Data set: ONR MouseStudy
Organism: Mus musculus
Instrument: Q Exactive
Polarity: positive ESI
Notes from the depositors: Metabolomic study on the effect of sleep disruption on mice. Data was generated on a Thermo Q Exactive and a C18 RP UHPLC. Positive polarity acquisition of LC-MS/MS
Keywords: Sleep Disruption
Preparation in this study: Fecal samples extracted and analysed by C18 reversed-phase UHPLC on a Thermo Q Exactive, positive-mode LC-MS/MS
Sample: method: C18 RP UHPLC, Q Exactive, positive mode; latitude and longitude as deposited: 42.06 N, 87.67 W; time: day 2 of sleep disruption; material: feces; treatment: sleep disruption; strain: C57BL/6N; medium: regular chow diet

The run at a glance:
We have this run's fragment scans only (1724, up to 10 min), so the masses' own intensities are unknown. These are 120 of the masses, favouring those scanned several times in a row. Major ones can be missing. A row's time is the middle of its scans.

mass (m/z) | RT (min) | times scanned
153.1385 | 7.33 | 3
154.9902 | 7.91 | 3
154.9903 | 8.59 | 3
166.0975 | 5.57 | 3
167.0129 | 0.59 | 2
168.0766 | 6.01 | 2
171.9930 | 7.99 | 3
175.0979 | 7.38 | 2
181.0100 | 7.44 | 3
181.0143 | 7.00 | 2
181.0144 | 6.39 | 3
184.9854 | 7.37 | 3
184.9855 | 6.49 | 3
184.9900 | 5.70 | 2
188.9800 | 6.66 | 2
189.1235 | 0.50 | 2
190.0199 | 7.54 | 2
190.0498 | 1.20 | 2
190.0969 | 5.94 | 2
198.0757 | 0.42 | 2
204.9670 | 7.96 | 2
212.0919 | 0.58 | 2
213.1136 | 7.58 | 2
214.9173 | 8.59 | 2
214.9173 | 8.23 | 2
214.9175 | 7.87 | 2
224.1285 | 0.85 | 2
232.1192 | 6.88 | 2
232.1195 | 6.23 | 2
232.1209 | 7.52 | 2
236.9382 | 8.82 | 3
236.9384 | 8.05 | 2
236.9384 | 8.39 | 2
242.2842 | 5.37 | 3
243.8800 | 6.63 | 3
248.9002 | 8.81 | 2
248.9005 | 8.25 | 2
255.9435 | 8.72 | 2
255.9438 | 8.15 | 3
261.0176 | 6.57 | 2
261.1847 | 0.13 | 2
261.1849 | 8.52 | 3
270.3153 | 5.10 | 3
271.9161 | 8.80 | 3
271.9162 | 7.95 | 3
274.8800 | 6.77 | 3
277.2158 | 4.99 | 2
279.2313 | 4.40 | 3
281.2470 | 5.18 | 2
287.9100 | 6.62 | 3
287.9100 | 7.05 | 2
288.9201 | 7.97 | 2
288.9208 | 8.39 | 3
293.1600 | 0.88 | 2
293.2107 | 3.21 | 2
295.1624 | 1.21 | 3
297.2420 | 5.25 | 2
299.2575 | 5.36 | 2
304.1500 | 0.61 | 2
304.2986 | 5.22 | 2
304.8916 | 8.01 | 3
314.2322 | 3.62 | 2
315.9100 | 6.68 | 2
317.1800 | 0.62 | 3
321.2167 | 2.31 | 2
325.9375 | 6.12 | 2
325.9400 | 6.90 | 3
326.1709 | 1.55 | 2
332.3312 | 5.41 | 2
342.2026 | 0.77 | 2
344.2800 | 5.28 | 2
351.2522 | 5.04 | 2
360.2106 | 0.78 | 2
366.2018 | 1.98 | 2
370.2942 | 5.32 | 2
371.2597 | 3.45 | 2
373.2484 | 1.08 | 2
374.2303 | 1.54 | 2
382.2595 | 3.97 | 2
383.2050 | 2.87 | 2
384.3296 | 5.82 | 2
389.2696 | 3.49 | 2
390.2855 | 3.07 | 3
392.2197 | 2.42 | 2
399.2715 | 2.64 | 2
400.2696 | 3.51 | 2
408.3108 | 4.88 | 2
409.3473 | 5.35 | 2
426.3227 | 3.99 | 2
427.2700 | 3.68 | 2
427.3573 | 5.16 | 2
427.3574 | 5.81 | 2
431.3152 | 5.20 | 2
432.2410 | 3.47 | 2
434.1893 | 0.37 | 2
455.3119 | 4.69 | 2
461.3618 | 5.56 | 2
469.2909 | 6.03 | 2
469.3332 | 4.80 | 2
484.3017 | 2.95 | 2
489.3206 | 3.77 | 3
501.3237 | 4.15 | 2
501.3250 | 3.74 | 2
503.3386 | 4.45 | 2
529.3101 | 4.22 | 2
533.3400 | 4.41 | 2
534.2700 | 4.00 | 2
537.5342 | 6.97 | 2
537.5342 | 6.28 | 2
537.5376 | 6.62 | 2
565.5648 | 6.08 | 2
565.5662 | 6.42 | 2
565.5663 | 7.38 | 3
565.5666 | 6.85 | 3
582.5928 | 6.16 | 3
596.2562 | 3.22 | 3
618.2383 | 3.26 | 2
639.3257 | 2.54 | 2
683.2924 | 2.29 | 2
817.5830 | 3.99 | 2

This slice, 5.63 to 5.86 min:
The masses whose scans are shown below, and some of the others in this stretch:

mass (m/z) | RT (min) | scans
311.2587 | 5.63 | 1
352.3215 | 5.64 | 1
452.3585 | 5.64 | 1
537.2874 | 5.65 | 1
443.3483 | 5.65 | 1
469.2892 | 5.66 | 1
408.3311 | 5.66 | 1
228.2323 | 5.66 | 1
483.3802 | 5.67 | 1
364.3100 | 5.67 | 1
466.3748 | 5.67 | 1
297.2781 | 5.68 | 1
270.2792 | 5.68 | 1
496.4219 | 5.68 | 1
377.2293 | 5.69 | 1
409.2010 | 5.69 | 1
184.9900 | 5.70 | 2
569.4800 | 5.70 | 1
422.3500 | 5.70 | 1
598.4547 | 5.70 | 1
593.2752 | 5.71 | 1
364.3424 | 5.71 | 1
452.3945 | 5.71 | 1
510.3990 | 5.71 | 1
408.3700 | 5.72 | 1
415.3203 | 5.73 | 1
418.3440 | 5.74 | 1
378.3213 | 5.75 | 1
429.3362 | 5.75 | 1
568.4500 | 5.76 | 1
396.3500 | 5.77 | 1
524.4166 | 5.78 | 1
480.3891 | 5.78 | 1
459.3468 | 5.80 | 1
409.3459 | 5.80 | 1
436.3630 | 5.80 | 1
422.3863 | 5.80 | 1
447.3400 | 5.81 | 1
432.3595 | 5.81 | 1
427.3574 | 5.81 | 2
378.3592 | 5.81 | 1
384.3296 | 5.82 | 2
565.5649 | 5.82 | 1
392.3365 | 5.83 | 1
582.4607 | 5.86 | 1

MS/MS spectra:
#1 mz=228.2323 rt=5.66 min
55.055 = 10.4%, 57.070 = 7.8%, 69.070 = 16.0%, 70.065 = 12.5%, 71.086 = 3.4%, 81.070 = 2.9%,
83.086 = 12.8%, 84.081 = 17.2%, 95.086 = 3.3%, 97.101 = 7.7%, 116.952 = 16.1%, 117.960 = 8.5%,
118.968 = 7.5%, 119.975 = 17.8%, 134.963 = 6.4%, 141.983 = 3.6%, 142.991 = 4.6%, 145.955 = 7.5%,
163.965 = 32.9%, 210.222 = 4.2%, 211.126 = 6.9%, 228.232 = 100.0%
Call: Ion C14H30NO+, likely [M+H]+ of C14H29NO; structure open.

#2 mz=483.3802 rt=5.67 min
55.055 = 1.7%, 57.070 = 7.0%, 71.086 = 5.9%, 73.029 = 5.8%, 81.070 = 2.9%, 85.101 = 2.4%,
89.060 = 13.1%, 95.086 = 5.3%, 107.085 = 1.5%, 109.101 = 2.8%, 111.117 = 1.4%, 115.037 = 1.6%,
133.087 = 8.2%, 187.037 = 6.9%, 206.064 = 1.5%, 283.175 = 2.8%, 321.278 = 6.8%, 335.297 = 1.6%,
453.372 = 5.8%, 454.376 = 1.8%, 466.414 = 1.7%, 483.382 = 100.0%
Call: Ion C30H52NaO3+, likely [M+Na]+ of C30H52O3; structure open. This scan alone may not settle the call. Estimated probability 0.82.
Peak formulas, by exact mass:
55.055 C4H7+
57.070 C4H9+
71.086 C5H11+
73.029 C3H5O2+
81.070 C6H9+
85.101 C6H13+
95.086 C7H11+
107.085 C8H11+
109.101 C8H13+
111.117 C8H15+
115.037 C3H8NaO3+
187.037 C9H8NaO3+
453.372 C29H50NaO2+ (loss of CH2O)
483.382 precursor

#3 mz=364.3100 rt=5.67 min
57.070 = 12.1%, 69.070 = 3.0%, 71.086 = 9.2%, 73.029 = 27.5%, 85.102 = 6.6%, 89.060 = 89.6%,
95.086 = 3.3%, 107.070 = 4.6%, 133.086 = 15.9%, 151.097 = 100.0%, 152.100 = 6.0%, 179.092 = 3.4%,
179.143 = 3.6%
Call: Small ions: 89.060 C4H9O2+, 85.102 C6H13+, 73.029 C3H5O2+, 71.086 C5H11+, 57.070 C4H9+. Often a marker: 89.060 (polyethylene glycol unit); isomers are possible.

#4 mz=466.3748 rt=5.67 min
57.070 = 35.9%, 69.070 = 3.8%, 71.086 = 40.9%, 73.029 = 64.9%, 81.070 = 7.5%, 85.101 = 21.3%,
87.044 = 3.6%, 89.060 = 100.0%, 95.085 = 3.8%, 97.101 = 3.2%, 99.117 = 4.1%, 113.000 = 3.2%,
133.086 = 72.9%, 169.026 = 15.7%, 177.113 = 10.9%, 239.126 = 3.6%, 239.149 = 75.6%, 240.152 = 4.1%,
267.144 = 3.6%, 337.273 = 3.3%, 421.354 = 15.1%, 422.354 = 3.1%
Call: Ion C24H52NO7+, likely [M+NH4]+ of C24H48O7; structure open. Estimated probability 0.81. Likely class: Carboxylic acids and derivatives. This scan alone may not settle the call.
Peak formulas, by exact mass:
57.070 C4H9+
71.086 C5H11+
73.029 C3H5O2+
81.070 C6H9+
85.101 C6H13+
99.117 C7H15+
239.149 C10H23O6+
421.354 C23H49O6+ (loss of CH3NO)
Structure candidates for C24H48O7 [M+NH4]+, most likely first:
CCCCCCCCCCCCCC(=O)OCCOCCOCCOCCOCCO (0.06)
CCCCCCCCCCCCCOCCOCCOCCOCCOCCOC=O (in silico) (0.05)
CCCCCCCCCCCCOCCOCCOCCOCCOCCOC(C)=O (0.03)
none of these (0.86)

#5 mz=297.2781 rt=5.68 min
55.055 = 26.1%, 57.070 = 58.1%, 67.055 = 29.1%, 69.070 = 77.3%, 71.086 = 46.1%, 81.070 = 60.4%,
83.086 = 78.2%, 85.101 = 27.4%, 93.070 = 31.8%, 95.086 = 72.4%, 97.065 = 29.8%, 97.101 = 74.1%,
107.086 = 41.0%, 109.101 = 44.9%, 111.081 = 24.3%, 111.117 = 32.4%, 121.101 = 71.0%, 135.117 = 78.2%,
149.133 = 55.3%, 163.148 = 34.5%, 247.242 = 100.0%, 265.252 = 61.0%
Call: A weak lead: FA 18:1 methyl ester, C19H36O2, [M+H]+. Estimated probability 0.65.
Peak formulas, by exact mass:
55.055 C4H7+
57.070 C4H9+
67.055 C5H7+
69.070 C5H9+
71.086 C5H11+
81.070 C6H9+
83.086 C6H11+
85.101 C6H13+
93.070 C7H9+
95.086 C7H11+
97.065 C6H9O+
97.101 C7H13+
107.086 C8H11+
109.101 C8H13+ (loss of C11H24O2)
111.081 C7H11O+ (loss of C12H26O)
111.117 C8H15+ (loss of C11H22O2)
121.101 C9H13+
135.117 C10H15+
149.133 C11H17+
163.148 C12H19+
247.242 C18H31+
265.252 C18H33O+ (loss of CH4O)

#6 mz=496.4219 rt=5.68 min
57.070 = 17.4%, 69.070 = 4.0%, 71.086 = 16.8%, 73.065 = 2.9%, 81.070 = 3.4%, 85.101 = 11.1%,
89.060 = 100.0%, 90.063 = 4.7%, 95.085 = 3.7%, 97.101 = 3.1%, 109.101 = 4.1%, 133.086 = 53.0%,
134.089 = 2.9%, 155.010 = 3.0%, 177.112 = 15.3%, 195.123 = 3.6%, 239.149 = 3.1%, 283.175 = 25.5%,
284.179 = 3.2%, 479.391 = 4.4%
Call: Tentatively 3,6,9,12,15,18-Hexaoxadotriacontan-1-ol, CCCCCCCCCCCCCCOCCOCCOCCOCCOCCOCCO or a related isomer (C26H54O7, [M+NH4]+). Estimated probability 0.58. Likely class: Organooxygen compounds.
Peak formulas, by exact mass:
57.070 C4H9+
69.070 C5H9+
71.086 C5H11+
85.101 C6H13+
109.101 C8H13+
283.175 C12H27O7+

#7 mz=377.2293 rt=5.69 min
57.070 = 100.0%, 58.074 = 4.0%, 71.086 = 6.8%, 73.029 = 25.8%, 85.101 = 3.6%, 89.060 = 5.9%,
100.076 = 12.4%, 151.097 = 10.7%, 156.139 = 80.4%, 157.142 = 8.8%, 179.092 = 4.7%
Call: Small ions: 156.139 C9H18NO+, 89.060 C4H9O2+, 73.029 C3H5O2+, 71.086 C5H11+, 57.070 C4H9+. Formula candidates: C17H33N2O7+ 0.14.

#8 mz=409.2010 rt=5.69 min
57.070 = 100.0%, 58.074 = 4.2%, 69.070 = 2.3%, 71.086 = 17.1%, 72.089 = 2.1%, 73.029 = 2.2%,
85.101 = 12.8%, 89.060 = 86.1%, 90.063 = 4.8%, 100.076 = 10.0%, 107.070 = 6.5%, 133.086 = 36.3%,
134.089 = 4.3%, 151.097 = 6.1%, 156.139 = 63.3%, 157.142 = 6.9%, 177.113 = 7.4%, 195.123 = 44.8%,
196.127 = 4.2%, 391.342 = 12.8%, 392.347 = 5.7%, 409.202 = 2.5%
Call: Small ions: 156.139 C9H18NO+, 107.070 C4H11O3+, 89.060 C4H9O2+, 85.101 C6H13+, 71.086 C5H11+, 57.070 C4H9+. Often a marker: 89.060 (polyethylene glycol unit); isomers are possible.

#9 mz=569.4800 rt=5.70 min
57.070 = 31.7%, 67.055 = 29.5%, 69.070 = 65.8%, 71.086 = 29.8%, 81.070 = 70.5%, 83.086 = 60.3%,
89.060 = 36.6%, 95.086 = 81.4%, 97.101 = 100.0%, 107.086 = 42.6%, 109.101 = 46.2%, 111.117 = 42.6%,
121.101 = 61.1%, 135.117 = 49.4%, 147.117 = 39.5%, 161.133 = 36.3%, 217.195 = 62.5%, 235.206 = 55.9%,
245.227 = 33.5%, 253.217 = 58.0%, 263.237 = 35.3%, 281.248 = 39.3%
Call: Ion C34H65O6+, likely [M+H]+ of C34H64O6; structure open. Estimated probability 0.84.
Peak formulas, by exact mass:
57.070 C4H9+
67.055 C5H7+
69.070 C5H9+
71.086 C5H11+
81.070 C6H9+
83.086 C6H11+
95.086 C7H11+
97.101 C7H13+
107.086 C8H11+
109.101 C8H13+
111.117 C8H15+
121.101 C9H13+
135.117 C10H15+
147.117 C11H15+
161.133 C12H17+
217.195 C16H25+
235.206 C16H27O+
245.227 C18H29+
253.217 C16H29O2+
263.237 C18H31O+
281.248 C18H33O2+

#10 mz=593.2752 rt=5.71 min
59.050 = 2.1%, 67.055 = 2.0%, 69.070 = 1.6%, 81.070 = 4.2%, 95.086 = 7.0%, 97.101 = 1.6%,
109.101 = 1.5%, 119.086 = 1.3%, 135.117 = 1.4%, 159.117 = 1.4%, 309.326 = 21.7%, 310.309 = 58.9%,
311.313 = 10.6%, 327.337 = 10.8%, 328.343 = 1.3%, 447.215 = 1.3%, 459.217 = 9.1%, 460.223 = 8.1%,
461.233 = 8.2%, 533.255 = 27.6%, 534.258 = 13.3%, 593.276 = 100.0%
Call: Neutral losses: C2H4O2 to 533.255, C5H8O4 to 461.233. Small ions: 95.086 C7H11+, 81.070 C6H9+.

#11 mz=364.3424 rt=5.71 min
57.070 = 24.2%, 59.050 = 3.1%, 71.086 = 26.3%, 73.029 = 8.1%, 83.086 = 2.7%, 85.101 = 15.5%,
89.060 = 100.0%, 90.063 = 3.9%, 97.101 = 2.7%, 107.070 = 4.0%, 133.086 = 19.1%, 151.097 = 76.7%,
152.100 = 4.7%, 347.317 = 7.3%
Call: Likely 2-[2-(2-tetradecoxyethoxy)ethoxy]ethanol, CCCCCCCCCCCCCCOCCOCCOCCO or a close isomer (C20H42O4, [M+NH4]+). Estimated probability 0.71. Likely class: Organooxygen compounds.
Peak formulas, by exact mass:
57.070 C4H9+
71.086 C5H11+
73.029 C3H5O2+
85.101 C6H13+
151.097 C6H15O4+
347.317 C20H43O4+ (loss of NH3)

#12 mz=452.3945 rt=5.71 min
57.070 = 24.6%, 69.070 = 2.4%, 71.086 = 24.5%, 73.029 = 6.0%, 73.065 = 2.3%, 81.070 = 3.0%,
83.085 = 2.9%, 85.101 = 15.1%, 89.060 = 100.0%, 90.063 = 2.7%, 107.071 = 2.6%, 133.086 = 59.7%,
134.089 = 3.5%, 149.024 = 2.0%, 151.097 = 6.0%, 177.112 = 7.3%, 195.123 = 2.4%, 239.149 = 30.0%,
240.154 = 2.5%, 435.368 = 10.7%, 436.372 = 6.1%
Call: Tentatively CCCCCCCCCCCCCCOCCOCCOCCOCCOCCO or a related isomer (C24H50O6, [M+NH4]+). Estimated probability 0.55. Likely class: Organooxygen compounds.
Peak formulas, by exact mass:
57.070 C4H9+
71.086 C5H11+
73.029 C3H5O2+
85.101 C6H13+
151.097 C6H15O4+
239.149 C10H23O6+
435.368 C24H51O6+ (loss of NH3)

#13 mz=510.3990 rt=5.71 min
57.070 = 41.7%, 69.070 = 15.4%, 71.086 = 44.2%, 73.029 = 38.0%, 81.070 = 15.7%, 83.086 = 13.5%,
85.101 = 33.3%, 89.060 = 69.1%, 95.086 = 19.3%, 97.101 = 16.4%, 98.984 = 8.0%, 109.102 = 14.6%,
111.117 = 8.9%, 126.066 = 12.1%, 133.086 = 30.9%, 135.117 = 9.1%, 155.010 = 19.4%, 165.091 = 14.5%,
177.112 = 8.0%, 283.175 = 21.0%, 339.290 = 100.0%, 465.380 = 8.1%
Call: Tentative composition C26H56NO8+. Estimated probability 0.58.
Peak formulas, by exact mass:
57.070 C4H9+
69.070 C5H9+
71.086 C5H11+
73.029 C3H5O2+
81.070 C6H9+
83.086 C6H11+
85.101 C6H13+
89.060 C4H9O2+
95.086 C7H11+
97.101 C7H13+
109.102 C8H13+
111.117 C8H15+
133.086 C6H13O3+
135.117 C10H15+
165.091 C10H13O2+
177.112 C8H17O4+
283.175 C12H27O7+
465.380 C25H53O7+ (loss of CH3NO)

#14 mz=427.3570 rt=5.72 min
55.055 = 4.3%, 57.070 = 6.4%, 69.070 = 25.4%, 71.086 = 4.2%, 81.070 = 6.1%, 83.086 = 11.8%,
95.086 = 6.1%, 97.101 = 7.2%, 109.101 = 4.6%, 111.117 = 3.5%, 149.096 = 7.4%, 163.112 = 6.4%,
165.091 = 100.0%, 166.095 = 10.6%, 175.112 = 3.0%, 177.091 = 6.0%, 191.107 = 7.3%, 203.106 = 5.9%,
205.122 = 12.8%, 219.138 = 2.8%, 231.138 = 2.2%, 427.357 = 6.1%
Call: Ion C29H47O2+, likely [M+H]+ of C29H46O2; structure open. Estimated probability 0.84. Likely class: Prenol lipids.
Peak formulas, by exact mass:
55.055 C4H7+
57.070 C4H9+
69.070 C5H9+
71.086 C5H11+
81.070 C6H9+
83.086 C6H11+
95.086 C7H11+
97.101 C7H13+
109.101 C8H13+
149.096 C10H13O+
163.112 C11H15O+
165.091 C10H13O2+
177.091 C11H13O2+
191.107 C12H15O2+
203.106 C13H15O2+
205.122 C13H17O2+
427.357 precursor
Structure candidates for C29H46O2 [M+H]+, most likely first:
CC(C)=CCCC(C)=CCCC(C)CCCC1(C)CCc2c(C)c(O)c(C)c(C)c2O1 (0.49)
none of these (0.51)

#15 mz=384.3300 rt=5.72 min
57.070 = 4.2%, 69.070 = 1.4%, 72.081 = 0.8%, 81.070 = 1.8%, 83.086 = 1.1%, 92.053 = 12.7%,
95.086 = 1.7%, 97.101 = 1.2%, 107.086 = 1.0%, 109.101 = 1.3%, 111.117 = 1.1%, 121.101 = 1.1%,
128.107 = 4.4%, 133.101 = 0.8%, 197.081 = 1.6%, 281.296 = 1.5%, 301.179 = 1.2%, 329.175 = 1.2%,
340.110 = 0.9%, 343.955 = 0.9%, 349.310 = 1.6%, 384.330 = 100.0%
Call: Small ions: 133.101 C10H13+, 121.101 C9H13+, 111.117 C8H15+, 109.101 C8H13+, 107.086 C8H11+, 97.101 C7H13+, 95.086 C7H11+, 83.086 C6H11+, 81.070 C6H9+, 72.081 C4H10N+, 69.070 C5H9+, 57.070 C4H9+.

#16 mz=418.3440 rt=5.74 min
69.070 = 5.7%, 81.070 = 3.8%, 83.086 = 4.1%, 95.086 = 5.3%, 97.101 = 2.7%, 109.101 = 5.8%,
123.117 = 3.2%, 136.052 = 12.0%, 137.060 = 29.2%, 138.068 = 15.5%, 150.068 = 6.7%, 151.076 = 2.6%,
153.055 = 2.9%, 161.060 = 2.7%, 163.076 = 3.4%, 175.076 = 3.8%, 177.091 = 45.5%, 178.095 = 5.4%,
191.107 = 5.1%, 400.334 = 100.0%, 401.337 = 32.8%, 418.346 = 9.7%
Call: Neutral losses: H2O to 400.334. Small ions: 109.101 C8H13+, 95.086 C7H11+, 69.070 C5H9+.

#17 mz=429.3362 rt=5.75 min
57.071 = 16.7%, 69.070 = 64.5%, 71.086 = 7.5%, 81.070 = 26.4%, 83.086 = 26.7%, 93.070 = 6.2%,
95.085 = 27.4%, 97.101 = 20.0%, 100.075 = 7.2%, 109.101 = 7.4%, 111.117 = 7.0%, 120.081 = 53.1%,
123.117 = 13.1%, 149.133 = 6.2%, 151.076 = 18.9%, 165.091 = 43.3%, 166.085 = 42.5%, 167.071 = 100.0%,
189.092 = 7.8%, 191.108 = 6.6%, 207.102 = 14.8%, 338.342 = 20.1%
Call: Small ions: 149.133 C11H17+, 123.117 C9H15+, 120.081 C8H10N+, 111.117 C8H15+, 109.101 C8H13+, 97.101 C7H13+, 95.085 C7H11+, 93.070 C7H9+, 83.086 C6H11+, 81.070 C6H9+, 71.086 C5H11+, 69.070 C5H9+, 57.071 C4H9+. Often a marker: 120.081 (phenylalanine immonium); isomers are possible.

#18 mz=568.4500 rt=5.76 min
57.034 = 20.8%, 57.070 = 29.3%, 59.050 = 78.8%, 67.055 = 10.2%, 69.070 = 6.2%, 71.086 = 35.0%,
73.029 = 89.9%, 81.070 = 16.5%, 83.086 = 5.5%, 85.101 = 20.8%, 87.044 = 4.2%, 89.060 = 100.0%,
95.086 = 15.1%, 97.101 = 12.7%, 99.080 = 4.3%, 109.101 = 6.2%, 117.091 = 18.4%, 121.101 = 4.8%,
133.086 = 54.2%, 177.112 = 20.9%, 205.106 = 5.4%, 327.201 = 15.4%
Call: Small ions: 109.101 C8H13+, 97.101 C7H13+, 95.086 C7H11+, 89.060 C4H9O2+, 85.101 C6H13+, 83.086 C6H11+, 81.070 C6H9+, 73.029 C3H5O2+, 71.086 C5H11+, 69.070 C5H9+, 67.055 C5H7+, 59.050 C3H7O+, 57.070 C4H9+, 57.034 C3H5O+. Often a marker: 89.060 (polyethylene glycol unit); isomers are possible.

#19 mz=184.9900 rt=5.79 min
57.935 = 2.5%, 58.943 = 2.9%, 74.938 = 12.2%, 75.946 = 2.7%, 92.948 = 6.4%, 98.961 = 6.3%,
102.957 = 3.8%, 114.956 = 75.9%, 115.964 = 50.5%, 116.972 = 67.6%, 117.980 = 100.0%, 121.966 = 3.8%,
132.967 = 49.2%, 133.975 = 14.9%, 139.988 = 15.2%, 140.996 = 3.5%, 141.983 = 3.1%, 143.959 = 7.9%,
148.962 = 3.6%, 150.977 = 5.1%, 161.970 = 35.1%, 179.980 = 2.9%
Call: Reads as inorganic or metal-containing ion. Estimated probability 0.80.

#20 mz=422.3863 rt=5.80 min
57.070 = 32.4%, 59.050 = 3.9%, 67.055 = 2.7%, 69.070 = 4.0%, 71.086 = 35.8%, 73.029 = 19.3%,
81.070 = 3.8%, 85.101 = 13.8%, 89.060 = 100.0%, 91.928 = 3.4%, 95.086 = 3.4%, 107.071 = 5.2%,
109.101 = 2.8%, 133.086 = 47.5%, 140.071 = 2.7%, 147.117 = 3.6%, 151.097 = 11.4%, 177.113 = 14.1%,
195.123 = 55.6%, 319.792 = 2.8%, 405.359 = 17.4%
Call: Tentative composition C23H52NO5+. This scan alone may not settle the call. Estimated probability 0.73.
Peak formulas, by exact mass:
57.070 C4H9+
69.070 C5H9+
71.086 C5H11+
73.029 C3H5O2+
85.101 C6H13+
107.071 C4H11O3+
151.097 C6H15O4+
195.123 C8H19O5+
405.359 C23H49O5+ (loss of NH3)
Structure candidates for C23H48O5 [M+NH4]+, most likely first:
2-[2-[2-(2-pentadecoxyethoxy)ethoxy]ethoxy]ethanol, CCCCCCCCCCCCCCCOCCOCCOCCOCCO (0.30)
none of these (0.70)

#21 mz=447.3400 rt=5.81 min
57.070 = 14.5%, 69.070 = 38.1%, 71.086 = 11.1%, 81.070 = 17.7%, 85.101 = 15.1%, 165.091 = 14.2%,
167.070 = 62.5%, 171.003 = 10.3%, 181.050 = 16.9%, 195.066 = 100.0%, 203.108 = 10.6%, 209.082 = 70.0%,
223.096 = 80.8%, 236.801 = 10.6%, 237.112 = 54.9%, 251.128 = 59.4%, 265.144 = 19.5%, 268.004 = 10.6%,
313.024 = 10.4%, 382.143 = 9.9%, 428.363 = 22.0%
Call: Small ions: 85.101 C6H13+, 81.070 C6H9+, 71.086 C5H11+, 69.070 C5H9+, 57.070 C4H9+.

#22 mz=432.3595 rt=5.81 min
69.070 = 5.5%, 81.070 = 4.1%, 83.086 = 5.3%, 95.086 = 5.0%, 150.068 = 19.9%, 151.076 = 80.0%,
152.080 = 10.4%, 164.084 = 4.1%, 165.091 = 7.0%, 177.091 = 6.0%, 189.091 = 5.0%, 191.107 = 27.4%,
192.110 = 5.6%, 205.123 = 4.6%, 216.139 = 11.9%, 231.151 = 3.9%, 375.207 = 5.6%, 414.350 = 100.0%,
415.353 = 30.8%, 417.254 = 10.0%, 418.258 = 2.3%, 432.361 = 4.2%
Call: Neutral losses: H2O to 414.350. Small ions: 83.086 C6H11+, 69.070 C5H9+.

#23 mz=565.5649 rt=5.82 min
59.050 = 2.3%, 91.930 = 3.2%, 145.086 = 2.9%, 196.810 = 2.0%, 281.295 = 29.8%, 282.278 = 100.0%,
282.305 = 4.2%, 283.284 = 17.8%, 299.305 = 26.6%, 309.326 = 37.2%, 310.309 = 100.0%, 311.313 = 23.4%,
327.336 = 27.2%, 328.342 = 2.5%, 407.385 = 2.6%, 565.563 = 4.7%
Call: Likely N-[2-(hexadecanoylamino)ethyl]octadecanamide, CCCCCCCCCCCCCCCCCC(=O)NCCNC(=O)CCCCCCCCCCCCCCC or a close isomer (C36H72N2O2, [M+H]+). Estimated probability 0.73. Likely class: Fatty Acyls.
Peak formulas, by exact mass:
281.295 C18H37N2+
282.278 C18H36NO+
299.305 C18H39N2O+
309.326 C20H41N2+
310.309 C20H40NO+
327.336 C20H43N2O+
565.563 precursor

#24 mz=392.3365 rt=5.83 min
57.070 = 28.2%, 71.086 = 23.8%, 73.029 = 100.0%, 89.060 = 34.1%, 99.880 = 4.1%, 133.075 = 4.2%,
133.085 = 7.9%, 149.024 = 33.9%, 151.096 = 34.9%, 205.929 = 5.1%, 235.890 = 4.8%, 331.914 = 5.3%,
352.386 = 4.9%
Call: Ion C21H46NO5+, likely [M+NH4]+ of C21H42O5; structure open. Estimated probability 0.77.
Peak formulas, by exact mass:
57.070 C4H9+
71.086 C5H11+
73.029 C3H5O2+
151.096 C6H15O4+
Structure candidates for C21H42O5 [M+NH4]+, most likely first:
CCCCCCCCCCCCCCOCCOCCOCCOC=O (in silico) (0.19)
none of these (0.81)

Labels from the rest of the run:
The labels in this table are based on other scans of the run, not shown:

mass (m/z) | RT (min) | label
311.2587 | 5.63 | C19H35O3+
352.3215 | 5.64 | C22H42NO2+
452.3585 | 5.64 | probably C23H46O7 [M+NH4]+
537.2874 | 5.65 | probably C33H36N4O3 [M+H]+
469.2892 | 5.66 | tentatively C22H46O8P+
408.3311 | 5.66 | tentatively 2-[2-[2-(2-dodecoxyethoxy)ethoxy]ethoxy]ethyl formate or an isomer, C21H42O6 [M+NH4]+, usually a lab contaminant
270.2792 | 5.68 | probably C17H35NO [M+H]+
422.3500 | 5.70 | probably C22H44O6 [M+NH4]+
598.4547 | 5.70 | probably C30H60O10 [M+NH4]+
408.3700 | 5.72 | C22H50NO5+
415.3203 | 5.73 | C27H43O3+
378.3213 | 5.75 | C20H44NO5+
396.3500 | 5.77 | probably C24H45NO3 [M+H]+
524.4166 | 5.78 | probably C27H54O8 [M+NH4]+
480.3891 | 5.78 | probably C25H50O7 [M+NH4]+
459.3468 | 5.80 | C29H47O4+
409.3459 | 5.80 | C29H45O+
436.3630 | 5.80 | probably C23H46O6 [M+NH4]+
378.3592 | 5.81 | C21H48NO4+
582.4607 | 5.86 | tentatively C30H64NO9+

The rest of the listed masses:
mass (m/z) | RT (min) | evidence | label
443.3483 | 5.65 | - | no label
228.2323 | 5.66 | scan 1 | probably C14H29NO [M+H]+
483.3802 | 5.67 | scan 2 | probably C30H52O3 [M+Na]+
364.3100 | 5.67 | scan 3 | no label
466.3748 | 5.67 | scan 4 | probably C24H48O7 [M+NH4]+
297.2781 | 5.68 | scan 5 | tentatively FA 18:1 methyl ester, C19H36O2 [M+H]+
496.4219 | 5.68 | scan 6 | tentatively 3,6,9,12,15,18-Hexaoxadotriacontan-1-ol or an isomer, C26H54O7 [M+NH4]+, usually a lab contaminant
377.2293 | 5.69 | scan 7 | no label
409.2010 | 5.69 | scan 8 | no label
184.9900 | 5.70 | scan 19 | probably an inorganic or metal-containing ion
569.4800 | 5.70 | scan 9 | probably C34H64O6 [M+H]+
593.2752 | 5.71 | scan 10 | no label
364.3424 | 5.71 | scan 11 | likely 2-[2-(2-tetradecoxyethoxy)ethoxy]ethanol or an isomer, C20H42O4 [M+NH4]+, usually a lab contaminant
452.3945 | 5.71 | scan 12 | tentatively CCCCCCCCCCCCCCOCCOCCOCCOCCOCCO or an isomer, C24H50O6 [M+NH4]+, usually a lab contaminant
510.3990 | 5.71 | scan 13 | tentatively C26H56NO8+
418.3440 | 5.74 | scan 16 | no label
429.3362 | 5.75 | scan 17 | no label
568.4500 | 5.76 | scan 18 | no label
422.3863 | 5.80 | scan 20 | tentatively C23H52NO5+
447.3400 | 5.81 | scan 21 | no label
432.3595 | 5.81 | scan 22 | no label
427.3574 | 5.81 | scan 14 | probably C29H46O2 [M+H]+
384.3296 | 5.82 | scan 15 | no label
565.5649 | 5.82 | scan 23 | likely N-[2-(hexadecanoylamino)ethyl]octadecanamide or an isomer, C36H72N2O2 [M+H]+, usually a lab contaminant
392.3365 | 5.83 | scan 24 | probably C21H42O5 [M+NH4]+